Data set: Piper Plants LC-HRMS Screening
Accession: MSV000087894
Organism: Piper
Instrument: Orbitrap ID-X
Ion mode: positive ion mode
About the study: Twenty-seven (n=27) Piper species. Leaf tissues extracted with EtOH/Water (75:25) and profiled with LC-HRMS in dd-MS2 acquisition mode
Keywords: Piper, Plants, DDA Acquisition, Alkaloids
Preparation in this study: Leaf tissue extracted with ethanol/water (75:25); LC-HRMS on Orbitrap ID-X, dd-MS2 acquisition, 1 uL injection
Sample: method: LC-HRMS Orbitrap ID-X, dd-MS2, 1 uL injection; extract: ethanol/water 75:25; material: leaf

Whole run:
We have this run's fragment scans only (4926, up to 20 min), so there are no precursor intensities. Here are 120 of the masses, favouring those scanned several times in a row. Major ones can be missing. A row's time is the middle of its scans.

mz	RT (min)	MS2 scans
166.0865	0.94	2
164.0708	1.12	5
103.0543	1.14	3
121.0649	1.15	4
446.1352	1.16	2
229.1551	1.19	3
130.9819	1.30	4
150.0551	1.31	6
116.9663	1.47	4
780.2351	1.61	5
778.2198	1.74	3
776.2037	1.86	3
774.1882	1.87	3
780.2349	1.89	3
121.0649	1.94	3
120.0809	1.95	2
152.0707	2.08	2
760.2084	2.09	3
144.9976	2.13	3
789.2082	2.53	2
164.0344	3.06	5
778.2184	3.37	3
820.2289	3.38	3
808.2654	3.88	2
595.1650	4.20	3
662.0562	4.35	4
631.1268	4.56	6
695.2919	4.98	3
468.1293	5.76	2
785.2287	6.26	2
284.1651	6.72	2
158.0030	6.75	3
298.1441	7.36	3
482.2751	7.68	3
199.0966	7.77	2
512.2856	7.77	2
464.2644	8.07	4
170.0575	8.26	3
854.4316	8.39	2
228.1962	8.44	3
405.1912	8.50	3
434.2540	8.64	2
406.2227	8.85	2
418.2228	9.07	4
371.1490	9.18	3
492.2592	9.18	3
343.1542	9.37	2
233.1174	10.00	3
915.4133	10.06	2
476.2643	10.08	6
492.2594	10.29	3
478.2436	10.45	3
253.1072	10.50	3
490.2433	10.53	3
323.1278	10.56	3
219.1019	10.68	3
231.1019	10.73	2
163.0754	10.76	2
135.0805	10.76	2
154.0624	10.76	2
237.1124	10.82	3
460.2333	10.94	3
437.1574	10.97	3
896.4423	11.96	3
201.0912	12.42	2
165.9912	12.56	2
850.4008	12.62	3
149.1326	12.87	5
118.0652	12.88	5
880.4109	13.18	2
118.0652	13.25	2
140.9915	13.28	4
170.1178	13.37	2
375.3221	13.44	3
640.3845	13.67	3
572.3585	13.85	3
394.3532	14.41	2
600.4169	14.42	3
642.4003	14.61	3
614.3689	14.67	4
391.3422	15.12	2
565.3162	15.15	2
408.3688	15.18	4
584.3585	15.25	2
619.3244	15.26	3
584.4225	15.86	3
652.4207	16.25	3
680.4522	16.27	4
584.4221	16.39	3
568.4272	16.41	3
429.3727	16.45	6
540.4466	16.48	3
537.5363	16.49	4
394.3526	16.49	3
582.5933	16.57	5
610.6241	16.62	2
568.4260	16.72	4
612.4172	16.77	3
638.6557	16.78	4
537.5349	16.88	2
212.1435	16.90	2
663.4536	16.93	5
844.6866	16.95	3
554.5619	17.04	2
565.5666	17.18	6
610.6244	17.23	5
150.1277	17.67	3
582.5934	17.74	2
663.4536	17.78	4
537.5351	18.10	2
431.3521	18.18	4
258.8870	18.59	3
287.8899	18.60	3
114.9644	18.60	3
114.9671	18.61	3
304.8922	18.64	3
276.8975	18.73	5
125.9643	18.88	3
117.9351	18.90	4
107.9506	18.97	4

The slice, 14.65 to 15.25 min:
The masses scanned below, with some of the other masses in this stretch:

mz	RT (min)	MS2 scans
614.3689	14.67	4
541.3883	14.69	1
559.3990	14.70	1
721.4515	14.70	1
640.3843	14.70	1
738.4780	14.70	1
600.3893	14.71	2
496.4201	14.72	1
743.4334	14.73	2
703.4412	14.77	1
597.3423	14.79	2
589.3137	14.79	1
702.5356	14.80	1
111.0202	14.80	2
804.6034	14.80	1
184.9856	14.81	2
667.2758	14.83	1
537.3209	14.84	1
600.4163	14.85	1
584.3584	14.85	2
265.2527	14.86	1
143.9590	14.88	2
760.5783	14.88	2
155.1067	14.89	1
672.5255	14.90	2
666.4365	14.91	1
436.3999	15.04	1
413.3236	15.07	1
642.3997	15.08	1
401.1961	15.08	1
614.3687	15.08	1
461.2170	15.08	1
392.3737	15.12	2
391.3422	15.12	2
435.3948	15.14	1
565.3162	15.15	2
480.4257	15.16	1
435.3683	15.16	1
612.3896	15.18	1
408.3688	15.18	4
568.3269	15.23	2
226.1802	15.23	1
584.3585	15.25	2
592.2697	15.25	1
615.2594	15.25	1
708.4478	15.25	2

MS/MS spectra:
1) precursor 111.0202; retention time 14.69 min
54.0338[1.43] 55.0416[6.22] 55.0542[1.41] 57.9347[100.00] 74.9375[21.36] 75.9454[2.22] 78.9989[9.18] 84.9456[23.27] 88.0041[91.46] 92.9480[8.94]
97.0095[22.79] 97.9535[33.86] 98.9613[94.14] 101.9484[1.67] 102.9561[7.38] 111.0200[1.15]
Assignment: Reads as inorganic or metal-containing ion.

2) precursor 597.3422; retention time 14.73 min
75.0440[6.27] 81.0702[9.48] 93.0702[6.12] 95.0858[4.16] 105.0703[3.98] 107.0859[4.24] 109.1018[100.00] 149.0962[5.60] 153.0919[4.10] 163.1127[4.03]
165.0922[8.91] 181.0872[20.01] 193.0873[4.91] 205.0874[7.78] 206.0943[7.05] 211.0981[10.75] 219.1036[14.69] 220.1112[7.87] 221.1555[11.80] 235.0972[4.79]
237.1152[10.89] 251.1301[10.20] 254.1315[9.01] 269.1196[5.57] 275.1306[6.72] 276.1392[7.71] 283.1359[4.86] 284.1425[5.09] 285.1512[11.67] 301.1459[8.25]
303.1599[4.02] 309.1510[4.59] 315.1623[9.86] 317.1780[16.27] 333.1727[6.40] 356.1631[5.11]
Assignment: By mass alone: 149.0962 C10H13O+, 93.0702 C7H9+, 81.0702 C6H9+, 75.0440 C3H7O2+.

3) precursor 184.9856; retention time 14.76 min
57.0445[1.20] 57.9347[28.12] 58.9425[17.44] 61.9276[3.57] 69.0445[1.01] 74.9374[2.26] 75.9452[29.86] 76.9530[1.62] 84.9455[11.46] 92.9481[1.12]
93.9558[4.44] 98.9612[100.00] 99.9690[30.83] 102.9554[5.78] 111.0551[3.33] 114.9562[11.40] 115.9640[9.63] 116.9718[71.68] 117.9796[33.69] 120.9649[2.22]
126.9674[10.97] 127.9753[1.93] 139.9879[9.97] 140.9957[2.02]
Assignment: Reads as inorganic or metal-containing ion.

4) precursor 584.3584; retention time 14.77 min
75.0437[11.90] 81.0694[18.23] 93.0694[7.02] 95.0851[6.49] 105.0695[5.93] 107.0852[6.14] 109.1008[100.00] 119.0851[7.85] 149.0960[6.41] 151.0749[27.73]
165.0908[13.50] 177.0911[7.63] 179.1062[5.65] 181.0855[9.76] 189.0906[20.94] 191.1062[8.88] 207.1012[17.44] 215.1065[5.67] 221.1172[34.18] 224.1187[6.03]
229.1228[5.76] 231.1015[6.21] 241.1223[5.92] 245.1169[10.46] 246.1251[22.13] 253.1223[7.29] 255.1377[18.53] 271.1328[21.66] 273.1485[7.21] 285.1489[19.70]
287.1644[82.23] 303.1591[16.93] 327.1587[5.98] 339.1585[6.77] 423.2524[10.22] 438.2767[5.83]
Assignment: Tentative composition C34H50NO7+.
Annotated peaks: m/z 75.0437 C3H7O2+; m/z 81.0694 C6H9+; m/z 93.0694 C7H9+; m/z 95.0851 C7H11+; m/z 105.0695 C8H9+; m/z 107.0852 C8H11+; m/z 109.1008 C8H13+; m/z 119.0851 C9H11+; m/z 149.0960 C10H13O+; m/z 151.0749 C9H11O2+; m/z 165.0908 C10H13O2+; m/z 177.0911 C11H13O2+; m/z 179.1062 C11H15O2+; m/z 181.0855 C10H13O3+; m/z 189.0906 C12H13O2+; m/z 191.1062 C12H15O2+; m/z 207.1012 C12H15O3+; m/z 215.1065 C14H15O2+; m/z 221.1172 C13H17O3+; m/z 229.1228 C15H17O2+; m/z 231.1015 C14H15O3+; m/z 241.1223 C16H17O2+; m/z 245.1169 C15H17O3+; m/z 246.1251 C15H18O3+•; m/z 253.1223 C17H17O2+; m/z 255.1377 C17H19O2+; m/z 271.1328 C17H19O3+; m/z 273.1485 C17H21O3+; m/z 285.1489 C18H21O3+; m/z 287.1644 C18H23O3+; m/z 303.1591 C18H23O4+; m/z 327.1587 C20H23O4+; m/z 339.1585 C21H23O4+; m/z 423.2524 C27H35O4+ (C7H15NO3 lost)

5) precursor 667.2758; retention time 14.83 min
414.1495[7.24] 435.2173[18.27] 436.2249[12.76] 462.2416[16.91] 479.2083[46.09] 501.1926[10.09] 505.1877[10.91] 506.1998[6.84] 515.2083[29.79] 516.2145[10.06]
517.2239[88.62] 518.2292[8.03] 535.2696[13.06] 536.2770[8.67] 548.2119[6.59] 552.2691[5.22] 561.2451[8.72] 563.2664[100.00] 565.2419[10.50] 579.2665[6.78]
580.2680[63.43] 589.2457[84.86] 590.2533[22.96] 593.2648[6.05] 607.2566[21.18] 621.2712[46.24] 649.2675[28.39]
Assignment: C37H39N4O8+; most likely C37H38N4O8 as [M+H]+. No structure assigned.
Annotated peaks: m/z 414.1495 C29H20NO2+; m/z 462.2416 C32H32NO2+; m/z 479.2083 C29H27N4O3+ (C8H12O5 lost); m/z 501.1926 C31H25N4O3+ (C6H14O5 lost); m/z 505.1877 C30H25N4O4+ (C7H14O4 lost); m/z 515.2083 C32H27N4O3+ (C5H12O5 lost); m/z 517.2239 C32H29N4O3+ (C5H10O5 lost); m/z 565.2419 C30H35N3O8+•; m/z 580.2680 C36H38NO6+ (CHN3O2 lost); m/z 593.2648 C36H37N2O6+ (CH2N2O2 lost); m/z 621.2712 C36H37N4O6+ (CH2O2 lost)
Chance of each structure for C37H38N4O8 [M+H]+: C=CC1=C(C)C2=NC1=CC1=NC(=C(CC)C1=CO)C=C1N=C3C(=C1C)C(=O)OC(O)(C(=O)OC)C3=C1NC(=C2)C(C)C1CCC(=O)OCC 17%; not listed 83%

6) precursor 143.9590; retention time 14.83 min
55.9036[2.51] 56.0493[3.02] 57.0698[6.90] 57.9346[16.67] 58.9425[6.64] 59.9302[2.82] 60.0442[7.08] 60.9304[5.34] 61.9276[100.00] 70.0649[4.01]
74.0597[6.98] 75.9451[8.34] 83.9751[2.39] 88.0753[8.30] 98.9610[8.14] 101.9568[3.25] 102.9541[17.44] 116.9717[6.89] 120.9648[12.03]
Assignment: Reads as inorganic or metal-containing ion.

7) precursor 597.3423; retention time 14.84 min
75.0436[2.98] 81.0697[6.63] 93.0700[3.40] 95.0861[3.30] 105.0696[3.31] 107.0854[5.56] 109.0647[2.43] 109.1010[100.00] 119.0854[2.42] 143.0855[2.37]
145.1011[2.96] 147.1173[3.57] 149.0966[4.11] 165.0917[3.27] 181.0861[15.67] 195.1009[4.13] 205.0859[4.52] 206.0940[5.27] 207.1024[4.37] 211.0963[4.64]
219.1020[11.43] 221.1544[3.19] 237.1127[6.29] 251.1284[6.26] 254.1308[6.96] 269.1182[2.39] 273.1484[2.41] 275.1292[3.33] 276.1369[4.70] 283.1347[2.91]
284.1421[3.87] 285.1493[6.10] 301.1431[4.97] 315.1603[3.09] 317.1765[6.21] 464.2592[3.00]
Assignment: Tentative composition C35H49O8+.
Annotated peaks: m/z 81.0697 C6H9+; m/z 107.0854 C8H11+; m/z 109.1010 C8H13+; m/z 149.0966 C10H13O+; m/z 181.0861 C10H13O3+; m/z 195.1009 C11H15O3+; m/z 205.0859 C12H13O3+; m/z 207.1024 C12H15O3+; m/z 211.0963 C11H15O4+; m/z 219.1020 C13H15O3+; m/z 237.1127 C13H17O4+; m/z 251.1284 C14H19O4+; m/z 301.1431 C18H21O4+

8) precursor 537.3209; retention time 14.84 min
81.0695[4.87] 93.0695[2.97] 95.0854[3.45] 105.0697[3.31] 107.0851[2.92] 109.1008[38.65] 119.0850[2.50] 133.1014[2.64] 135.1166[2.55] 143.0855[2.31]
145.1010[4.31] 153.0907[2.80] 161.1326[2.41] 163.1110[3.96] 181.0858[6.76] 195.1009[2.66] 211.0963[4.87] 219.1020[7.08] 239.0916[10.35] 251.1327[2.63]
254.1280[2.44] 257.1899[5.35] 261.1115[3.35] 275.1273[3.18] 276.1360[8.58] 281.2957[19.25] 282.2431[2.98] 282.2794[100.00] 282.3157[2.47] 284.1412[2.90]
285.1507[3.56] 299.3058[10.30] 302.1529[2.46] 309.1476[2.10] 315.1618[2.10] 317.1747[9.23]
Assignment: Tentative composition C25H49N2O8S+. This spectrum alone may not be enough to confirm it.
Annotated peaks: m/z 81.0695 C6H9+; m/z 109.1008 C8H13+; m/z 145.1010 C11H13+; m/z 181.0858 C10H13O3+; m/z 211.0963 C11H15O4+; m/z 219.1020 C13H15O3+; m/z 239.0916 C12H15O5+; m/z 257.1899 C18H25O+; m/z 281.2957 C18H37N2+; m/z 282.2794 C18H36NO+; m/z 299.3058 C18H39N2O+
Chance of each structure for C25H48N2O8S [M+H]+: C[N+](C)(C)CC(CC(=O)[O-])OC(=O)CCCCCCCCCCCCCCC(=O)NCCS(=O)(=O)O (in silico) 12%; not listed 88%

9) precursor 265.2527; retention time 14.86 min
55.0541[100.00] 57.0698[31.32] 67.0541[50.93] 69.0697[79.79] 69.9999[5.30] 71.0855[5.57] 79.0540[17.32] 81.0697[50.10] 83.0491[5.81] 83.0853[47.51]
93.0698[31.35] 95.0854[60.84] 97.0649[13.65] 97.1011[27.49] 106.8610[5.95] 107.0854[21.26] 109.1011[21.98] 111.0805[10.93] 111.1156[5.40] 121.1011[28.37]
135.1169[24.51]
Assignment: Composition C18H33O+; not identified further.
Annotated peaks: m/z 55.0541 C4H7+; m/z 57.0698 C4H9+; m/z 67.0541 C5H7+ (C13H26O lost); m/z 69.0697 C5H9+ (C13H24O lost); m/z 71.0855 C5H11+ (C13H22O lost); m/z 79.0540 C6H7+ (C12H26O lost); m/z 81.0697 C6H9+ (C12H24O lost); m/z 83.0491 C5H7O+ (C13H26 lost); m/z 83.0853 C6H11+ (C12H22O lost); m/z 93.0698 C7H9+ (C11H24O lost); m/z 95.0854 C7H11+ (C11H22O lost); m/z 97.0649 C6H9O+ (C12H24 lost); m/z 97.1011 C7H13+ (C11H20O lost); m/z 107.0854 C8H11+ (C10H22O lost); m/z 109.1011 C8H13+ (C10H20O lost); m/z 111.0805 C7H11O+ (C11H22 lost); m/z 121.1011 C9H13+ (C9H20O lost); m/z 135.1169 C10H15+ (C8H18O lost)

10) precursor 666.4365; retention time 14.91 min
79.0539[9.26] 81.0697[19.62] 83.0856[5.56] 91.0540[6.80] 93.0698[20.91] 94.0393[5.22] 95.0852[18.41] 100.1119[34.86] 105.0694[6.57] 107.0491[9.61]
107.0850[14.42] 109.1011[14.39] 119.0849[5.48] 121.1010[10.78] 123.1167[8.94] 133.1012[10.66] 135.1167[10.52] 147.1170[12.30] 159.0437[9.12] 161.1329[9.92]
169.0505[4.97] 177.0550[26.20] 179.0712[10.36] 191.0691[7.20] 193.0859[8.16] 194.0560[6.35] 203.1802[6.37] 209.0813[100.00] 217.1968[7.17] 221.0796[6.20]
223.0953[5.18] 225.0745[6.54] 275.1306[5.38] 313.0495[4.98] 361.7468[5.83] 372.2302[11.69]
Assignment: Tentative composition C40H60NO7+.
Annotated peaks: m/z 79.0539 C6H7+; m/z 81.0697 C6H9+; m/z 83.0856 C6H11+; m/z 91.0540 C7H7+; m/z 93.0698 C7H9+; m/z 95.0852 C7H11+; m/z 105.0694 C8H9+; m/z 107.0491 C7H7O+; m/z 107.0850 C8H11+; m/z 109.1011 C8H13+; m/z 119.0849 C9H11+; m/z 121.1010 C9H13+; m/z 123.1167 C9H15+; m/z 133.1012 C10H13+; m/z 135.1167 C10H15+; m/z 147.1170 C11H15+; m/z 159.0437 C10H7O2+; m/z 161.1329 C12H17+; m/z 177.0550 C10H9O3+; m/z 193.0859 C11H13O3+; m/z 203.1802 C15H23+; m/z 209.0813 C11H13O4+; m/z 223.0953 C12H15O4+; m/z 372.2302 C23H32O4+•

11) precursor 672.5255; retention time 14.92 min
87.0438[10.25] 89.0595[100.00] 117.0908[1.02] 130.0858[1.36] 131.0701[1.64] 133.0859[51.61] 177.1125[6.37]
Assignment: C34H74NO11+; most likely C34H70O11 as [M+NH4]+. No structure assigned.
Annotated peaks: m/z 87.0438 C4H7O2+; m/z 89.0595 C4H9O2+; m/z 133.0859 C6H13O3+; m/z 177.1125 C8H17O4+
Chance of each structure for C34H70O11 [M+NH4]+: CCCCCCCCCCCCCCOCCOCCOCCOCCOCCOCCOCCOCCOCCOCCO 28%; CCCCCCCCCCCCC(C)OCCOCCOCCOCCOCCOCCOCCOCCOCCOCCO (in silico) 5%; not listed 67%

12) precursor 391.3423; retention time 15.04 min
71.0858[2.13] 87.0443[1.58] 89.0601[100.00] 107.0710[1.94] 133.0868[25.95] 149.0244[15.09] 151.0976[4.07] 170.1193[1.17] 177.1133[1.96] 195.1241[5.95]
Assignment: Composition C22H47O5+; not identified further. This ion alone may not settle the call.

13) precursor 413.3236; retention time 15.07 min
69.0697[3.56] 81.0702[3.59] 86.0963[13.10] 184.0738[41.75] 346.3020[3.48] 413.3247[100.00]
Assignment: By mass alone: 86.0963 C5H12N+, 81.0702 C6H9+, 69.0697 C5H9+.

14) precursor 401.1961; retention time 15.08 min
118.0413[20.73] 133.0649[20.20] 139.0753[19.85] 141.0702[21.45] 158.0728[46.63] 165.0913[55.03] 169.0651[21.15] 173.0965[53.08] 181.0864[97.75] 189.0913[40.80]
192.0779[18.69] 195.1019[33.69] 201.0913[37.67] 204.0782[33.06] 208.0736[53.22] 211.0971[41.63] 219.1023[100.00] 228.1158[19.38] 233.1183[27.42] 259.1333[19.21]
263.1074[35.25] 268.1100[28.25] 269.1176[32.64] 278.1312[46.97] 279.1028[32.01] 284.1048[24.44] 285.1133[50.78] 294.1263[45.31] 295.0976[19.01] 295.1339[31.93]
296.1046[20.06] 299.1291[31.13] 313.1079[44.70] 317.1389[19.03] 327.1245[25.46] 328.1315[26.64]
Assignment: C23H29O6+; most likely C23H28O6 as [M+H]+. No structure assigned.
Annotated peaks: m/z 118.0413 C8H6O+•; m/z 133.0649 C9H9O+; m/z 139.0753 C8H11O2+; m/z 141.0702 C11H9+; m/z 158.0728 C11H10O+•; m/z 165.0913 C10H13O2+; m/z 169.0651 C12H9O+; m/z 173.0965 C12H13O+; m/z 181.0864 C10H13O3+; m/z 189.0913 C12H13O2+; m/z 192.0779 C11H12O3+•; m/z 195.1019 C11H15O3+; m/z 201.0913 C13H13O2+; m/z 204.0782 C12H12O3+•; m/z 208.0736 C11H12O4+•; m/z 211.0971 C11H15O4+ (C12H14O2 lost); m/z 219.1023 C13H15O3+ (C10H14O3 lost); m/z 259.1333 C16H19O3+ (C7H10O3 lost); m/z 268.1100 C17H16O3+•; m/z 269.1176 C17H17O3+ (C6H12O3 lost); m/z 284.1048 C17H16O4+•; m/z 296.1046 C18H16O4+•; m/z 317.1389 C18H21O5+ (C5H8O lost)

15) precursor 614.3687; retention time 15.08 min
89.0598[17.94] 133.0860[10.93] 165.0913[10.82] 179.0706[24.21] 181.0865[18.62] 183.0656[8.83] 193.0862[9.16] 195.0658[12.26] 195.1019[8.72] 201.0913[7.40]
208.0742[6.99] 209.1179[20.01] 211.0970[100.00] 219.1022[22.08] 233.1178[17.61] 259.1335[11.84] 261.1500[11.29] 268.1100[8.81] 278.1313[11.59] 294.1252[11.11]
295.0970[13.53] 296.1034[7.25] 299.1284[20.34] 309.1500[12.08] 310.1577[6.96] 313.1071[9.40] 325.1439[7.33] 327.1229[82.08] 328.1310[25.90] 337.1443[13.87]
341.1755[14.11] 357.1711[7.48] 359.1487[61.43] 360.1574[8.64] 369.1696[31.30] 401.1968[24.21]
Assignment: By mass alone: 165.0913 C10H13O2+, 133.0860 C6H13O3+, 89.0598 C4H9O2+.

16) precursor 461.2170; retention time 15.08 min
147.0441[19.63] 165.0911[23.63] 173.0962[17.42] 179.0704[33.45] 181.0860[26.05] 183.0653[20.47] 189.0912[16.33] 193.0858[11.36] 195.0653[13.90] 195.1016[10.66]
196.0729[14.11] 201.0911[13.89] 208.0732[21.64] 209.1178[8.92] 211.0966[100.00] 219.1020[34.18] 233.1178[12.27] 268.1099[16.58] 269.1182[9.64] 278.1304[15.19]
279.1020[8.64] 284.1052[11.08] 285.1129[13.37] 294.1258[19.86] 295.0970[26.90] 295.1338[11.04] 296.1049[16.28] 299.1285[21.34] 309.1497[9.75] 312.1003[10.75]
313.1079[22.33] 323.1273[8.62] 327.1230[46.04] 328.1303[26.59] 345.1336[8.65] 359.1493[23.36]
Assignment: C25H33O8+; most likely C25H32O8 as [M+H]+. No structure assigned.
Annotated peaks: m/z 147.0441 C9H7O2+; m/z 165.0911 C10H13O2+; m/z 173.0962 C12H13O+; m/z 179.0704 C10H11O3+; m/z 181.0860 C10H13O3+; m/z 183.0653 C9H11O4+; m/z 189.0912 C12H13O2+; m/z 193.0858 C11H13O3+; m/z 195.0653 C10H11O4+; m/z 195.1016 C11H15O3+; m/z 196.0729 C10H12O4+•; m/z 201.0911 C13H13O2+; m/z 208.0732 C11H12O4+•; m/z 209.1178 C12H17O3+; m/z 211.0966 C11H15O4+; m/z 219.1020 C13H15O3+; m/z 233.1178 C14H17O3+; m/z 268.1099 C17H16O3+•; m/z 278.1304 C19H18O2+•; m/z 294.1258 C19H18O3+•; m/z 296.1049 C18H16O4+•; m/z 299.1285 C18H19O4+ (C7H14O4 lost); m/z 327.1230 C19H19O5+ (C6H14O3 lost); m/z 328.1303 C19H20O5+•; m/z 345.1336 C19H21O6+ (C6H12O2 lost); m/z 359.1493 C20H23O6+ (C5H10O2 lost)

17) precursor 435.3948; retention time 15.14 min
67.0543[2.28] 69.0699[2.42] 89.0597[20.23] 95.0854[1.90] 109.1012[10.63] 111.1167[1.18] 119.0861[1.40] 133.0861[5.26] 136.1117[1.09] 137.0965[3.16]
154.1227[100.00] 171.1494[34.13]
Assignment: Composition C27H51N2O2+; not identified further.
Annotated peaks: m/z 109.1012 C8H13+; m/z 154.1227 C9H16NO+; m/z 171.1494 C9H19N2O+

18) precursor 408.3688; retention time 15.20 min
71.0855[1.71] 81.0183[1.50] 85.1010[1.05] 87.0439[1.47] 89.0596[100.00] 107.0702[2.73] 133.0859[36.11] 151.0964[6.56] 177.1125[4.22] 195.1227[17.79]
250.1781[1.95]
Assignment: [M+NH4]+ of C22H46O5; a weak lead is 2-[2-[2-(2-tetradecoxyethoxy)ethoxy]ethoxy]ethanol, CCCCCCCCCCCCCCOCCOCCOCCOCCO or something close to it. Likely class: Organooxygen compounds.
Annotated peaks: m/z 151.0964 C6H15O4+; m/z 195.1227 C8H19O5+

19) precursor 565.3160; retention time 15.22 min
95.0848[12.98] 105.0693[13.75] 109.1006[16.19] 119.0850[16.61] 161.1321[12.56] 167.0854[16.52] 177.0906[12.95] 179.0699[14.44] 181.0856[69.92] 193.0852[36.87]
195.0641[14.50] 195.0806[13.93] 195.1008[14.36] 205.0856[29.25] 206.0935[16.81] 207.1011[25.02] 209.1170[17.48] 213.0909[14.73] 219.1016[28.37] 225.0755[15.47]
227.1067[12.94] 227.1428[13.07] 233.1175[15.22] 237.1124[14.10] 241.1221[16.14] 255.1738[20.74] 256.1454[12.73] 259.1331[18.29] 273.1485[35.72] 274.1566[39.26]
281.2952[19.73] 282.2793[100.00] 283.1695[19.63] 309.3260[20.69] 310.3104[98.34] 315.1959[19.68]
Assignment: By mass alone: 161.1321 C12H17+, 119.0850 C9H11+, 109.1006 C8H13+, 105.0693 C8H9+.

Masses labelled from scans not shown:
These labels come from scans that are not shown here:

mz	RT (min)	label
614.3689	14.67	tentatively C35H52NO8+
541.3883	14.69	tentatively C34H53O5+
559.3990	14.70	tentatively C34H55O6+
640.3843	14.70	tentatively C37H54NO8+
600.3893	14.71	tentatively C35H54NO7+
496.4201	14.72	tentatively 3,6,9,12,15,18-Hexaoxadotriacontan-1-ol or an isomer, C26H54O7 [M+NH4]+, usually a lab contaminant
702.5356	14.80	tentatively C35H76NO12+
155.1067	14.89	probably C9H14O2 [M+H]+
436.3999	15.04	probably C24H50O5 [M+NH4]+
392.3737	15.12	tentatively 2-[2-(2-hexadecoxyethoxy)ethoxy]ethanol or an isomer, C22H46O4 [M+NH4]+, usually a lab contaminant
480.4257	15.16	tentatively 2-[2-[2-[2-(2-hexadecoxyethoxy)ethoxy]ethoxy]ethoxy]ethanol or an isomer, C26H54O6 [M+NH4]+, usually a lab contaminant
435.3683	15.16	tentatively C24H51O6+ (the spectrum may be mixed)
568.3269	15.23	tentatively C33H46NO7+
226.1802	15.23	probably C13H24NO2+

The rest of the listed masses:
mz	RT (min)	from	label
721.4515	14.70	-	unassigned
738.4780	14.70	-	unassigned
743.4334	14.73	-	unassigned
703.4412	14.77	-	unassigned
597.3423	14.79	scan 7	tentatively C35H49O8+
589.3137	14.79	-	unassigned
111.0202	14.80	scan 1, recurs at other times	probably an inorganic or metal-containing ion (perhaps background, or a peak's tail)
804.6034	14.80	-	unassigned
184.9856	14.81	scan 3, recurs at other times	probably an inorganic or metal-containing ion (perhaps background, or a peak's tail)
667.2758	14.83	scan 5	probably C37H38N4O8 [M+H]+
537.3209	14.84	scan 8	tentatively C25H49N2O8S+
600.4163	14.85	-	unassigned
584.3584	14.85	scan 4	tentatively C34H50NO7+
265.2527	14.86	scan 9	C18H33O+
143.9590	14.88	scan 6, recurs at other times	probably an inorganic or metal-containing ion (perhaps background, or a peak's tail)
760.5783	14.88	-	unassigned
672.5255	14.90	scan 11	probably C34H70O11 [M+NH4]+
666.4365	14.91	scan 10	tentatively C40H60NO7+
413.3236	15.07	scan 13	unassigned
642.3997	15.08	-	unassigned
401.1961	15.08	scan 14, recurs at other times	probably C23H28O6 [M+H]+ (perhaps background, or a peak's tail)
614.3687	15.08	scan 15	unassigned
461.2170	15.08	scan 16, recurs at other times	probably C25H32O8 [M+H]+ (perhaps background, or a peak's tail)
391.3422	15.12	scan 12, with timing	probably [M+H]+ of the molecule that gives 408.3688 (C22H46O5), usually a lab contaminant
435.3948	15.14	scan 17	C27H51N2O2+
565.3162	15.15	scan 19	unassigned
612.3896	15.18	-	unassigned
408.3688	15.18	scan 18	tentatively 2-[2-[2-(2-tetradecoxyethoxy)ethoxy]ethoxy]ethanol or an isomer, C22H46O5 [M+NH4]+, usually a lab contaminant
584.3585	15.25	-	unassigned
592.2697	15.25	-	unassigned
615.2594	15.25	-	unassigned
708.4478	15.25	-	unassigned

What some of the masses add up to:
- At 15.18 min, 2 masses probably come from one molecule, tentatively 2-[2-[2-(2-tetradecoxyethoxy)ethoxy]ethoxy]ethanol or an isomer (C22H46O5), usually a lab contaminant: 408.3688 [M+NH4]+ and 391.3422 [M+H]+.